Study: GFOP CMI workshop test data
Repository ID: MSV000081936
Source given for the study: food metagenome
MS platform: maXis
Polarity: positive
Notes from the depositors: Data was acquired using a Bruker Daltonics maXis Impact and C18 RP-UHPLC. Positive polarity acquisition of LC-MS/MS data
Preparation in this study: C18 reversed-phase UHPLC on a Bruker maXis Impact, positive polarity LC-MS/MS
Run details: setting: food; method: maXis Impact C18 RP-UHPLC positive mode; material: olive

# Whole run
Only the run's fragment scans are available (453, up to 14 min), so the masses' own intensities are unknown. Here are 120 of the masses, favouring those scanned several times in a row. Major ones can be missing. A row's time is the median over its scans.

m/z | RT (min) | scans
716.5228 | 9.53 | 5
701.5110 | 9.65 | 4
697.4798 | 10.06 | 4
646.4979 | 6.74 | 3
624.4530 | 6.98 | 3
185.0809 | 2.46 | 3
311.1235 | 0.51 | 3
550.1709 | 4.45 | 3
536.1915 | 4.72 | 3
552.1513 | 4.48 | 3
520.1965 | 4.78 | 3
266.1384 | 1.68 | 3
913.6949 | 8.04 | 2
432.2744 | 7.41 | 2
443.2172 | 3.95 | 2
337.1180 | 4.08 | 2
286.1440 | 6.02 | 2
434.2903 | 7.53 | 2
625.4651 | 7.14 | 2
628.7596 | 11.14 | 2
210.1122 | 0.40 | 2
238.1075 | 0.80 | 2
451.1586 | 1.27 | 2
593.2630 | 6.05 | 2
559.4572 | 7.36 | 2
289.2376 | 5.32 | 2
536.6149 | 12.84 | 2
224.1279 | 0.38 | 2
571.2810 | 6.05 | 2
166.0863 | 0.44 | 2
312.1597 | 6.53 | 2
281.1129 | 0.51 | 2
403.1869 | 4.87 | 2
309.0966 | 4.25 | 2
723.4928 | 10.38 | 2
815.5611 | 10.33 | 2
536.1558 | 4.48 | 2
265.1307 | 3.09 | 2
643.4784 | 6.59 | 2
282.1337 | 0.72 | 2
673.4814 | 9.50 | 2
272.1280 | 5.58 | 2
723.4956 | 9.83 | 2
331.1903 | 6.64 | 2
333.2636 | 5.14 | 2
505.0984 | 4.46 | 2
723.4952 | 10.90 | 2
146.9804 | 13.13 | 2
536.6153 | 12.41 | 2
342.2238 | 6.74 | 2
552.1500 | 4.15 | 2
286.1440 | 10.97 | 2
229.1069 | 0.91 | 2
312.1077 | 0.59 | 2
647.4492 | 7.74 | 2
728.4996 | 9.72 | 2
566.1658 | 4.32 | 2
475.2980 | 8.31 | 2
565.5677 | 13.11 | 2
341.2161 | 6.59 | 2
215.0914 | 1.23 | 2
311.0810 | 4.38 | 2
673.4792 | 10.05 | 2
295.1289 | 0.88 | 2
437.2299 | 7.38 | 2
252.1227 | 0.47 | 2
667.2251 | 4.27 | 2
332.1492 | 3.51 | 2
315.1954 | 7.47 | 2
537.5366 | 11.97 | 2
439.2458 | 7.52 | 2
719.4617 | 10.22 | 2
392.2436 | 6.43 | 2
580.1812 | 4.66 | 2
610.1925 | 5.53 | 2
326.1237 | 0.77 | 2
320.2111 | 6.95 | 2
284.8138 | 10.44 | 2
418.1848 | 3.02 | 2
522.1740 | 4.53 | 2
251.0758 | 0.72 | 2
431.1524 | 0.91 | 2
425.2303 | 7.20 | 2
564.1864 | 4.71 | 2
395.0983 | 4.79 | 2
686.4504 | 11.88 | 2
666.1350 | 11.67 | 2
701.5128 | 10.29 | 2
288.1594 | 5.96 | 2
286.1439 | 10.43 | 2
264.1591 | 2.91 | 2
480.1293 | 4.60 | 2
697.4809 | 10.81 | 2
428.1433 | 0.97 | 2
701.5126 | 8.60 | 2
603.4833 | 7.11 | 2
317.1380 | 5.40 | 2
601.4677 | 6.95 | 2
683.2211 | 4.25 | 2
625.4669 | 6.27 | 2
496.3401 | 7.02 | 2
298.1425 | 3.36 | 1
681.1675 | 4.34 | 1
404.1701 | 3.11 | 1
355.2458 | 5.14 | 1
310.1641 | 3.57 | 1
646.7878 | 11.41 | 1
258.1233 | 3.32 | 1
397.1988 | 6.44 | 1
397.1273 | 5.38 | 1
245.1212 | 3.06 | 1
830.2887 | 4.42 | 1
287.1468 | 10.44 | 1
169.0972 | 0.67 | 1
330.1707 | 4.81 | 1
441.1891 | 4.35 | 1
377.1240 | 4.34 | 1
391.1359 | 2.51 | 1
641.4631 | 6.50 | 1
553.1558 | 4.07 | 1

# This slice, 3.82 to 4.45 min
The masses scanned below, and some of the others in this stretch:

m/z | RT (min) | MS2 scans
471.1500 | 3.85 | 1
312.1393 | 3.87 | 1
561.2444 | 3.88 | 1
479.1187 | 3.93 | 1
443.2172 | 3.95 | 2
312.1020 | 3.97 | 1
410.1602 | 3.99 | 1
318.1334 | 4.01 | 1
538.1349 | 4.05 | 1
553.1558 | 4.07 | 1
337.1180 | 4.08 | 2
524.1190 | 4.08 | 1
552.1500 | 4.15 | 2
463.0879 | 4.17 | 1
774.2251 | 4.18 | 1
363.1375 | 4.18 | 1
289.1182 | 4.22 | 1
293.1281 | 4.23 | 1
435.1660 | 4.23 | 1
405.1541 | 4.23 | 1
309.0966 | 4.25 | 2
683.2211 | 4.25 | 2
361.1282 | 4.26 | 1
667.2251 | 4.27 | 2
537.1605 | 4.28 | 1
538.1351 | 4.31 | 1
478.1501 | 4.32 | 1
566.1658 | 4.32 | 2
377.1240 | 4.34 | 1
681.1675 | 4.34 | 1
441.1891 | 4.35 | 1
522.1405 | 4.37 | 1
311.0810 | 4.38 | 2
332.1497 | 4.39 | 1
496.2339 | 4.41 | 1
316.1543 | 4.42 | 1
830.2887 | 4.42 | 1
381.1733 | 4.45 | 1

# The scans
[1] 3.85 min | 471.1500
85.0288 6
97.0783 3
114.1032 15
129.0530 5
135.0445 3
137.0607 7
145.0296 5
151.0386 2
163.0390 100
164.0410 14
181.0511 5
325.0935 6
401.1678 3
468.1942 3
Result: C21H27O12+; most likely C21H26O12 as [M+H]+. No structure assigned. (p = 0.80).
Peak formulas, by exact mass: 163.0390: C9H7O3+; 85.0288: C4H5O2+

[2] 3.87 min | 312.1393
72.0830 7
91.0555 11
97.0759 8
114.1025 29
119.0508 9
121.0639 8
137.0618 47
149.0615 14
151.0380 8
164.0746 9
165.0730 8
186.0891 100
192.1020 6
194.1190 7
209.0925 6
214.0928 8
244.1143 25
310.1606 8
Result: By mass alone: 114.1025 C5H12N3+, 97.0759 C5H9N2+. No confident formula. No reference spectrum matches.

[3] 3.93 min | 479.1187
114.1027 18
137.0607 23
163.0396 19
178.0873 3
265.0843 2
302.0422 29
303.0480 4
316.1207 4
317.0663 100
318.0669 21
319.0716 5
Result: Tentative composition C22H23O12+. The call may need more than this one scan. (p = 0.75).
Peak formulas, by exact mass: 317.0663: C16H13O7+; 302.0422: C15H10O7+•; 163.0396: C9H7O3+

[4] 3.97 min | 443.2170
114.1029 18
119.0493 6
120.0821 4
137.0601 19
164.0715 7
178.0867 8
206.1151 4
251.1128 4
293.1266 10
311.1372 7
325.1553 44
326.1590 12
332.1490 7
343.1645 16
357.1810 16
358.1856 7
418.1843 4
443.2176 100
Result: By mass alone: 114.1029 C5H12N3+. No confident formula. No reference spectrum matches.

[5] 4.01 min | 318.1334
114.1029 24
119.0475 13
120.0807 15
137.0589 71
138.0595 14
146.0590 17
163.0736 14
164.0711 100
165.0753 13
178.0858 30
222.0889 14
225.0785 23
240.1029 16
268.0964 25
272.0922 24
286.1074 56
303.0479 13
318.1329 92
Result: C17H20NO5+; most likely C17H19NO5 as [M+H]+. No structure assigned. (p = 0.90).
Peak formulas, by exact mass: 318.1329: C17H20NO5+ (precursor); 286.1074: C16H16NO4+; 272.0922: C15H14NO4+; 268.0964: C16H14NO3+; 240.1029: C15H14NO2+; 225.0785: C14H11NO2+•; 222.0889: C12H14O4+•; 178.0858: C10H12NO2+; 164.0711: C9H10NO2+; 120.0807: C8H10N+

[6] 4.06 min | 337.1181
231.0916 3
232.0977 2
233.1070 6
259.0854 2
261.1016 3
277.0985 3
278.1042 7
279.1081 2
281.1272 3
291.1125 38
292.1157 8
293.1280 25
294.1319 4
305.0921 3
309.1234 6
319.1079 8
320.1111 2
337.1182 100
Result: C19H17N2O4+; most likely C19H16N2O4 as [M+H]+. No structure assigned. (p = 0.96).
Peak formulas, by exact mass: 337.1182: C19H17N2O4+ (precursor); 319.1079: C19H15N2O3+; 309.1234: C18H17N2O3+; 305.0921: C18H13N2O3+; 293.1280: C18H17N2O2+; 291.1125: C18H15N2O2+; 278.1042: C17H14N2O2+•; 261.1016: C17H13N2O+; 233.1070: C16H13N2+; 232.0977: C13H14NO3+; 231.0916: C16H11N2+

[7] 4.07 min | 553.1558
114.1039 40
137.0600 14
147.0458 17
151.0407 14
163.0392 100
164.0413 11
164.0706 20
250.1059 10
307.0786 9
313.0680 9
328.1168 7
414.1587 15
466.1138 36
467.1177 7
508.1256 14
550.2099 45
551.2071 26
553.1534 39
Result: No confident formula. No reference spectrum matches.

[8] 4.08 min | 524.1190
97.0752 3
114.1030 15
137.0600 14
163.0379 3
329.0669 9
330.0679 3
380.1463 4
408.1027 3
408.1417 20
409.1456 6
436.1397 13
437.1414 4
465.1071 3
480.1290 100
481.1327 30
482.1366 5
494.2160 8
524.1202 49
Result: Mass differences fit CO2 to 480.1290. By mass alone: 114.1030 C5H12N3+. No confident formula. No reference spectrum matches.

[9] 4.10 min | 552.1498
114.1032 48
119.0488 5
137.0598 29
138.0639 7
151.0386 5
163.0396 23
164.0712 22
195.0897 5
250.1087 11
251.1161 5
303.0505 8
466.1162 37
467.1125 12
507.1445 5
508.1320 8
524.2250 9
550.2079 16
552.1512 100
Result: By mass alone: 151.0386 C8H7O3+, 119.0488 C8H7O+. No confident formula. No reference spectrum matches.

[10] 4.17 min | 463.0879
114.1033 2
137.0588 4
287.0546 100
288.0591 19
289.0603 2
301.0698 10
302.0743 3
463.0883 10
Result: Composition C21H19O12+; not identified further. (p = 0.99). Likely class: Flavonoids.
Chance of each structure: O=C(O)C1OC(Oc2cc3c(O)cc(O)cc3[o+]c2-c2ccc(O)c(O)c2)C(O)C(O)C1O as [M]+ (0.10); O=C(O)C1OC(Oc2cc(O)c3cc(O)c(-c4ccc(O)c(O)c4)[o+]c3c2)C(O)C(O)C1O as [M]+ (0.05); Luteolin 7-glucuronide, O=C(O)C1OC(Oc2cc(O)c3c(=O)cc(-c4ccc(O)c(O)c4)oc3c2)C(O)C(O)C1O as [M+H]+ (0.04); none of these (0.81)
Peak formulas, by exact mass: 463.0883: C21H19O12+ (precursor); 301.0698: C16H13O6+; 287.0546: C15H11O6+

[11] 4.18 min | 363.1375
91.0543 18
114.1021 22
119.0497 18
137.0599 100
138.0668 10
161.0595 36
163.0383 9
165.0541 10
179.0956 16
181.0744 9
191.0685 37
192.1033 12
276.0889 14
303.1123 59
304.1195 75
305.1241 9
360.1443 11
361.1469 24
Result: By mass alone: 114.1021 C5H12N3+, 91.0543 C7H7+. No confident formula. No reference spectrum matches.

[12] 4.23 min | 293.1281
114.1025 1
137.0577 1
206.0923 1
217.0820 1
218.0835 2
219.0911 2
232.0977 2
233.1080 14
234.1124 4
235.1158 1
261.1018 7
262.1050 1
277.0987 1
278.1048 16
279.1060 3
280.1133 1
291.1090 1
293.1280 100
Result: Composition C18H17N2O2+; not identified further. (p = 0.99).
Chance of each structure for C18H16N2O2 [M+H]+: COC(=O)c1[nH]c2cc3c([nH]c4ccccc43)c(C)c2c1C (0.17); none of these (0.83)
Peak formulas, by exact mass: 293.1280: C18H17N2O2+ (precursor); 278.1048: C17H14N2O2+•; 261.1018: C17H13N2O+; 233.1080: C16H13N2+; 219.0911: C15H11N2+; 218.0835: C15H10N2+•

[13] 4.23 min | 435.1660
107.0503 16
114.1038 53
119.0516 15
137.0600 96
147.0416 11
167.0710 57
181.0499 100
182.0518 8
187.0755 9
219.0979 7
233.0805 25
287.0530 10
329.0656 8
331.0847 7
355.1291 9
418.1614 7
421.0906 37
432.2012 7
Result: No confident formula. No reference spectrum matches.

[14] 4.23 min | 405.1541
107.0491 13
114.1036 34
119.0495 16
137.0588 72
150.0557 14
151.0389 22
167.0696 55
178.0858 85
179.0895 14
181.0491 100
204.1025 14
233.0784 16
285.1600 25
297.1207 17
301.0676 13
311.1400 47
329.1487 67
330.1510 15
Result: By mass alone: 107.0491 C7H7O+. No confident formula. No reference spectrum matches.

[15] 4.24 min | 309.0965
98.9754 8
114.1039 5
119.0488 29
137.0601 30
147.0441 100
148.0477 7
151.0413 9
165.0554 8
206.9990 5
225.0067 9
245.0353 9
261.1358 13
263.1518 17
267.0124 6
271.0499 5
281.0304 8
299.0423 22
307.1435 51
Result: C15H17O7+; most likely C15H16O7 as [M+H]+. No structure assigned. A better scan would help confirm this. (p = 0.76).
Peak formulas, by exact mass: 165.0554: C9H9O3+; 147.0441: C9H7O2+; 119.0488: C8H7O+

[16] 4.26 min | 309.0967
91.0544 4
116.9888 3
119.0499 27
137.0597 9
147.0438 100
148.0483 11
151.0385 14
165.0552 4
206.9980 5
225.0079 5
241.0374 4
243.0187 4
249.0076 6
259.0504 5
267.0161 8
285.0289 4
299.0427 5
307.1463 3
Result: C15H17O7+; most likely C15H16O7 as [M+H]+. No structure assigned. (p = 0.82). Likely class: Cinnamic acids and derivatives.
Peak formulas, by exact mass: 151.0385: C8H7O3+; 147.0438: C9H7O2+; 119.0499: C8H7O+; 91.0544: C7H7+

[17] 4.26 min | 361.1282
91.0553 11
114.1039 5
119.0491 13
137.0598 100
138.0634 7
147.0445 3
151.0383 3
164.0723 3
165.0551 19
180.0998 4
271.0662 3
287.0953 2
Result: Composition C19H21O7+; not identified further. (p = 0.99).
Peak formulas, by exact mass: 165.0551: C9H9O3+; 119.0491: C8H7O+

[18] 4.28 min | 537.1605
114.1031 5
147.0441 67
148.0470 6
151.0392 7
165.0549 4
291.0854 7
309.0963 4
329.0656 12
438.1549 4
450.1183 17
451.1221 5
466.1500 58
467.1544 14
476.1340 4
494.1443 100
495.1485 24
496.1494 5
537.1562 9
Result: Tentative composition C25H29O13+.

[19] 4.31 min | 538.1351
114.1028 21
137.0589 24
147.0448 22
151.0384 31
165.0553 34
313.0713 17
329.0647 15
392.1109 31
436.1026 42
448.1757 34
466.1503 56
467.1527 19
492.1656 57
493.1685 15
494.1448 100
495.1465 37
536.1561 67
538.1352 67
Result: Mass differences fit CO2 to 494.1448. By mass alone: 114.1028 C5H12N3+. No confident formula. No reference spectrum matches.

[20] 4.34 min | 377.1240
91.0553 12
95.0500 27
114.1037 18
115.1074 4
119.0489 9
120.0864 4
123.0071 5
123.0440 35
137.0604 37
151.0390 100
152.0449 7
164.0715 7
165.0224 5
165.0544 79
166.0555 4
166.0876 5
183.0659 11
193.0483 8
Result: Tentative composition C19H21O8+. (p = 0.67).
Peak formulas, by exact mass: 183.0659: C9H11O4+; 165.0544: C9H9O3+; 151.0390: C8H7O3+; 123.0440: C7H7O2+; 119.0489: C8H7O+; 95.0500: C6H7O+; 91.0553: C7H7+

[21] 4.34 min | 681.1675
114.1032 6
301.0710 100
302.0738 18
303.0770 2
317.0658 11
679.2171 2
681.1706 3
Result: [M+H]+ of C30H32O18; a weak lead is Chrysoeriol 7-O-(6''-malonyl-apiosyl-glucoside), COc1cc(-c2cc(=O)c3c(O)cc(OC4OC(COC(=O)CC(=O)O)C(O)C(O)C4OC4OCC(O)(CO)C4O)cc3o2)ccc1O or something close to it. (p = 0.51).
Peak formulas, by exact mass: 681.1706: C30H33O18+ (precursor); 317.0658: C16H13O7+; 301.0710: C16H13O6+

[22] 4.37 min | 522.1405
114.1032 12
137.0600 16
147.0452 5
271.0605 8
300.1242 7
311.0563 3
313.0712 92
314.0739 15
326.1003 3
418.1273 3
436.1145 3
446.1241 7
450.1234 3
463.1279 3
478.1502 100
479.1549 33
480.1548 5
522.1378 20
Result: Mass differences fit CO2 to 478.1502. No confident formula. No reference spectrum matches.

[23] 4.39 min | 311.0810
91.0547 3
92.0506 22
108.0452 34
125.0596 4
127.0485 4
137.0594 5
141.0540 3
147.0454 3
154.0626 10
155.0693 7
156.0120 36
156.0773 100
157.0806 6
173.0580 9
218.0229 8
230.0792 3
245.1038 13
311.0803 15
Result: [M+H]+ of C12H14N4O4S, probably Sulfadimethoxine, COc1cc(NS(=O)(=O)c2ccc(N)cc2)nc(OC)n1. (p = 0.78). Likely class: Benzene and substituted derivatives.
Chance of each structure for C12H14N4O4S [M+H]+: Sulfadimethoxine, COc1cc(NS(=O)(=O)c2ccc(N)cc2)nc(OC)n1 (0.78); sulphamoprine, COc1cc(OC)nc(NS(=O)(=O)c2ccc(N)cc2)n1 (0.09); Sulfadoxine, COc1ncnc(NS(=O)(=O)c2ccc(N)cc2)c1OC (0.05); none of these (0.08)
Peak formulas, by exact mass: 311.0803: C12H15N4O4S+ (precursor); 245.1038: C12H13N4O2+; 218.0229: C6H8N3O4S+ (piece *S(=O)(=O)Nc1cc(OC)nc(OC)n1); 156.0773: C6H10N3O2+ (piece *Nc1cc(OC)nc(OC)n1); 156.0120: C6H6NO2S+ (piece *S(=O)(=O)c1ccc(N)cc1); 154.0626: C8H10O3+•; 108.0452: C6H6NO+

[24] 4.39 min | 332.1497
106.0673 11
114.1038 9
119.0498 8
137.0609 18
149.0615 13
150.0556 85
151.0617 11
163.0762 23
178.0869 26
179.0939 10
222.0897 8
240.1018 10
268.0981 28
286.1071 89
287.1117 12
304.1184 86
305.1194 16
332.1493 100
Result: Tentative composition C18H22NO5+. (p = 0.84).
Peak formulas, by exact mass: 332.1493: C18H22NO5+ (precursor); 304.1184: C16H18NO5+; 286.1071: C16H16NO4+; 240.1018: C15H14NO2+; 179.0939: C10H13NO2+•; 178.0869: C10H12NO2+; 163.0762: C10H11O2+; 150.0556: C8H8NO2+; 119.0498: C8H7O+

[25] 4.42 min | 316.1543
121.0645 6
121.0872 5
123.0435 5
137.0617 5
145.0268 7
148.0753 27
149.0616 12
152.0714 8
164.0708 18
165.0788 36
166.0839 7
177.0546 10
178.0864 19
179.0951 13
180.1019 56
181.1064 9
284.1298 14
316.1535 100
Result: C18H22NO4+; most likely C18H21NO4 as [M+H]+. No structure assigned. (p = 0.92).
Peak formulas, by exact mass: 316.1535: C18H22NO4+ (precursor); 180.1019: C10H14NO2+; 179.0951: C10H13NO2+•; 178.0864: C10H12NO2+; 177.0546: C10H9O3+; 165.0788: C9H11NO2+•; 164.0708: C9H10NO2+; 152.0714: C8H10NO2+; 148.0753: C9H10NO+; 123.0435: C7H7O2+; 121.0645: C8H9O+

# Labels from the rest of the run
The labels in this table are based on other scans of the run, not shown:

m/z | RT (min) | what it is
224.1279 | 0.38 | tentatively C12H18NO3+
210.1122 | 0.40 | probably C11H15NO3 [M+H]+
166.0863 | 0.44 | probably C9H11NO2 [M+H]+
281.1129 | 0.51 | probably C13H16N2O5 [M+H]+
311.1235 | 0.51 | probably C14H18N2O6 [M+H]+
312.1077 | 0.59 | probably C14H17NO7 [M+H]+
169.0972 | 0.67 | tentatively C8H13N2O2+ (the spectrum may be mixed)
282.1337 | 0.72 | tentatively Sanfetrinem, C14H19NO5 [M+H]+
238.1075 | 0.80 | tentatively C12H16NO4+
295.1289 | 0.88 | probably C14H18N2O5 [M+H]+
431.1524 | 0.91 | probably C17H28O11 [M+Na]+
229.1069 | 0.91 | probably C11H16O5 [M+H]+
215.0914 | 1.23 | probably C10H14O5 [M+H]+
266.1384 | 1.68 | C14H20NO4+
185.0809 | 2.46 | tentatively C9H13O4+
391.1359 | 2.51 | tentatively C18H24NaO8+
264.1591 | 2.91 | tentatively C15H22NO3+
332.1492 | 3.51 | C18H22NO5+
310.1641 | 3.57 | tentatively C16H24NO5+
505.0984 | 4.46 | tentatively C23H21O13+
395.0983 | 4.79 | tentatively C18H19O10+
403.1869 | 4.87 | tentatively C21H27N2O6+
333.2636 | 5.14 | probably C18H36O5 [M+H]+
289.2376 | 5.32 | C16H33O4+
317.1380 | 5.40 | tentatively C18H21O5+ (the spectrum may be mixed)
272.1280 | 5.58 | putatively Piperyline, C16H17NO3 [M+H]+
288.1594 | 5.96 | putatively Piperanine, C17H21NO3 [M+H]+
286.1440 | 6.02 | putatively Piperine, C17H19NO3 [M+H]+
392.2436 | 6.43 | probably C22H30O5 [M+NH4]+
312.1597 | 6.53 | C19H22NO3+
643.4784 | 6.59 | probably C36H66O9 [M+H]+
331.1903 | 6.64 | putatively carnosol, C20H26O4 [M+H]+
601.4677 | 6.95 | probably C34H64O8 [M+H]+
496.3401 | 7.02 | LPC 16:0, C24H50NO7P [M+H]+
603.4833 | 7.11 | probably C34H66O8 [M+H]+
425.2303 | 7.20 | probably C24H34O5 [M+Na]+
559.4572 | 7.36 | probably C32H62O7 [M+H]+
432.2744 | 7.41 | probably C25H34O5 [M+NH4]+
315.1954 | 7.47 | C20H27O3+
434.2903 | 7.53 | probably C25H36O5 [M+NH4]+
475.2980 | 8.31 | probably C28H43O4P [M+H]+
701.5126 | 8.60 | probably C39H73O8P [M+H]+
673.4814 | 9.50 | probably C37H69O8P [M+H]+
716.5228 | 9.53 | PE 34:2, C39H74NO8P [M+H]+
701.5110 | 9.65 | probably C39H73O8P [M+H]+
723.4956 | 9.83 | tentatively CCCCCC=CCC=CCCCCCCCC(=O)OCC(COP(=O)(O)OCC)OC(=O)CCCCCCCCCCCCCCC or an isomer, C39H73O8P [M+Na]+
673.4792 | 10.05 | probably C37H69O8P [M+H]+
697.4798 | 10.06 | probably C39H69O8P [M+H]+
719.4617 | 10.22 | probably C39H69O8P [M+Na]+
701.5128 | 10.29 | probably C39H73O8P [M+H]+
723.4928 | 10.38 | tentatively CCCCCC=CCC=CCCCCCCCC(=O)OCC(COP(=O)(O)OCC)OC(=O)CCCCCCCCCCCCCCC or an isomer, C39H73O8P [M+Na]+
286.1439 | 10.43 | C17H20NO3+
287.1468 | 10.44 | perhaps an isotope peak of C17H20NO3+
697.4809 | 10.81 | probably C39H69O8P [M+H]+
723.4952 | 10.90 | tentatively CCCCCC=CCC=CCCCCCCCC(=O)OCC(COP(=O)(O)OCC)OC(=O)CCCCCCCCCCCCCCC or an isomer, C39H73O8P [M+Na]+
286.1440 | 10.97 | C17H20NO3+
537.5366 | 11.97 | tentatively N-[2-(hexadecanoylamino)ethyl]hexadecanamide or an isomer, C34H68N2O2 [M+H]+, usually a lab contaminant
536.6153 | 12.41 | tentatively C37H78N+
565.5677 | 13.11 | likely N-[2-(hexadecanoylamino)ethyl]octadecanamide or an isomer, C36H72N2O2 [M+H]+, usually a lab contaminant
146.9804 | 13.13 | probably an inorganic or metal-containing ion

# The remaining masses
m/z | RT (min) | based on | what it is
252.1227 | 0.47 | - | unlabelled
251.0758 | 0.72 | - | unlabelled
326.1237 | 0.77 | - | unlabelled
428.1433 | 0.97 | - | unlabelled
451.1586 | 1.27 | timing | probably [2M+Na]+ of the molecule that gives 215.0914 (C10H14O5)
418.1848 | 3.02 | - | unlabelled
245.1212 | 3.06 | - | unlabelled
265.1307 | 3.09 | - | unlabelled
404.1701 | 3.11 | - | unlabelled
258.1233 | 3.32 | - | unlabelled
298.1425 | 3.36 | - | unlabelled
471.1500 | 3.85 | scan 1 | probably C21H26O12 [M+H]+
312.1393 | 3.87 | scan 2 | unlabelled
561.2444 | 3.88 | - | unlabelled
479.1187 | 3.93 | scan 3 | tentatively C22H23O12+
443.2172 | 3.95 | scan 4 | unlabelled
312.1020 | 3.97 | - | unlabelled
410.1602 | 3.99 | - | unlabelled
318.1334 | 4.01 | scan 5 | probably C17H19NO5 [M+H]+
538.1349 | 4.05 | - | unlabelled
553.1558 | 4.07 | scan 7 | unlabelled
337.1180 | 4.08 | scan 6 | probably C19H16N2O4 [M+H]+
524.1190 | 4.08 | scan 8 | unlabelled
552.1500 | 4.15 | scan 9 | unlabelled
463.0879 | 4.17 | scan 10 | C21H19O12+
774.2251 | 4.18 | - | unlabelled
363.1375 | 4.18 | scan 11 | unlabelled
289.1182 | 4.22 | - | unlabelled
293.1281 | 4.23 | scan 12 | C18H17N2O2+
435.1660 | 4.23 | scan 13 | unlabelled
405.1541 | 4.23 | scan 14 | unlabelled
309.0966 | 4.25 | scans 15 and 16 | probably C15H16O7 [M+H]+
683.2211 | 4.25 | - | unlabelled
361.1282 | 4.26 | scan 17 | C19H21O7+
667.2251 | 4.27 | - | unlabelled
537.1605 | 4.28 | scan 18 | tentatively C25H29O13+
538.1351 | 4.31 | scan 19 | unlabelled
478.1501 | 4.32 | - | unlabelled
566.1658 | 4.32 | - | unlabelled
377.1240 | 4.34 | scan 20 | tentatively C19H21O8+
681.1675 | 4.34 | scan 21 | tentatively Chrysoeriol 7-O-(6''-malonyl-apiosyl-glucoside) or an isomer, C30H32O18 [M+H]+
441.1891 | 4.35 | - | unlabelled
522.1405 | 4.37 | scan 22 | unlabelled
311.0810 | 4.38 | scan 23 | likely Sulfadimethoxine, C12H14N4O4S [M+H]+, often an added standard
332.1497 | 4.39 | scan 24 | tentatively C18H22NO5+
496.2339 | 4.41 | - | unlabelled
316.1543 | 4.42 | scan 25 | probably C18H21NO4 [M+H]+
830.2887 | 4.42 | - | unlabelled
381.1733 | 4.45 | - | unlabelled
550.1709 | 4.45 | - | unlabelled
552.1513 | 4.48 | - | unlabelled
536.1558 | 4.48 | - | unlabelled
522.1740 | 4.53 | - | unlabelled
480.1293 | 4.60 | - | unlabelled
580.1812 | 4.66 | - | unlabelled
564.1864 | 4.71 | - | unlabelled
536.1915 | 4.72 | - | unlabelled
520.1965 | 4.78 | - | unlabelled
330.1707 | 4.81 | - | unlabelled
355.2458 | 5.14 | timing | probably [M+Na]+ of the molecule that gives 333.2636 (C18H36O5)
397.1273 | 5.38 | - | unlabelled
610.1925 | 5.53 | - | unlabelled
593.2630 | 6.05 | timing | probably [2M+Na]+ of the molecule that gives 286.1440 (putatively Piperine)
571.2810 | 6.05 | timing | probably [2M+H]+ of the molecule that gives 286.1440 (putatively Piperine)
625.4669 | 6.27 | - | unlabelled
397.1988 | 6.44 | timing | probably [M+Na]+ of the molecule that gives 392.2436 (C22H30O5)
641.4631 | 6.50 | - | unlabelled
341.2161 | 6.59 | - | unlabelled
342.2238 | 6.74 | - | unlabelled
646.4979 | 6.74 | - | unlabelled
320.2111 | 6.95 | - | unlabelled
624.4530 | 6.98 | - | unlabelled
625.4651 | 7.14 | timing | probably [M+Na]+ of the molecule that gives 603.4833 (C34H66O8)
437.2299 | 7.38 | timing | probably [M+Na]+ of the molecule that gives 432.2744 (C25H34O5)
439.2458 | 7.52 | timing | probably [M+Na]+ of the molecule that gives 434.2903 (C25H36O5)
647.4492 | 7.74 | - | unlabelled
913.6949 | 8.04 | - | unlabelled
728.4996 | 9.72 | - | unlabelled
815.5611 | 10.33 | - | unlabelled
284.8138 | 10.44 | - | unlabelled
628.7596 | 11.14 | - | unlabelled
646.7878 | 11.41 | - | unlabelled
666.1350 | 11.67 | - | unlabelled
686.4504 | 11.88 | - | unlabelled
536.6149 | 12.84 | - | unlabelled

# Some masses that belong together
- At 1.23 min, 2 masses probably come from one molecule, C10H14O5: 215.0914 [M+H]+ and 451.1586 [2M+Na]+.
- At 5.14 min, 2 masses probably come from one molecule, C18H36O5: 333.2636 [M+H]+ and 355.2458 [M+Na]+.
- At 6.02 min, 3 masses probably come from one molecule, putatively Piperine (C17H19NO3): 286.1440 [M+H]+, 571.2810 [2M+H]+ and 593.2630 [2M+Na]+.
- At 6.43 min, 2 masses probably come from one molecule, C22H30O5: 392.2436 [M+NH4]+ and 397.1988 [M+Na]+.
- At 7.11 min, 2 masses probably come from one molecule, C34H66O8: 603.4833 [M+H]+ and 625.4651 [M+Na]+.
- At 7.41 min, 2 masses probably come from one molecule, C25H34O5: 432.2744 [M+NH4]+ and 437.2299 [M+Na]+.
- At 7.53 min, 2 masses probably come from one molecule, C25H36O5: 434.2903 [M+NH4]+ and 439.2458 [M+Na]+.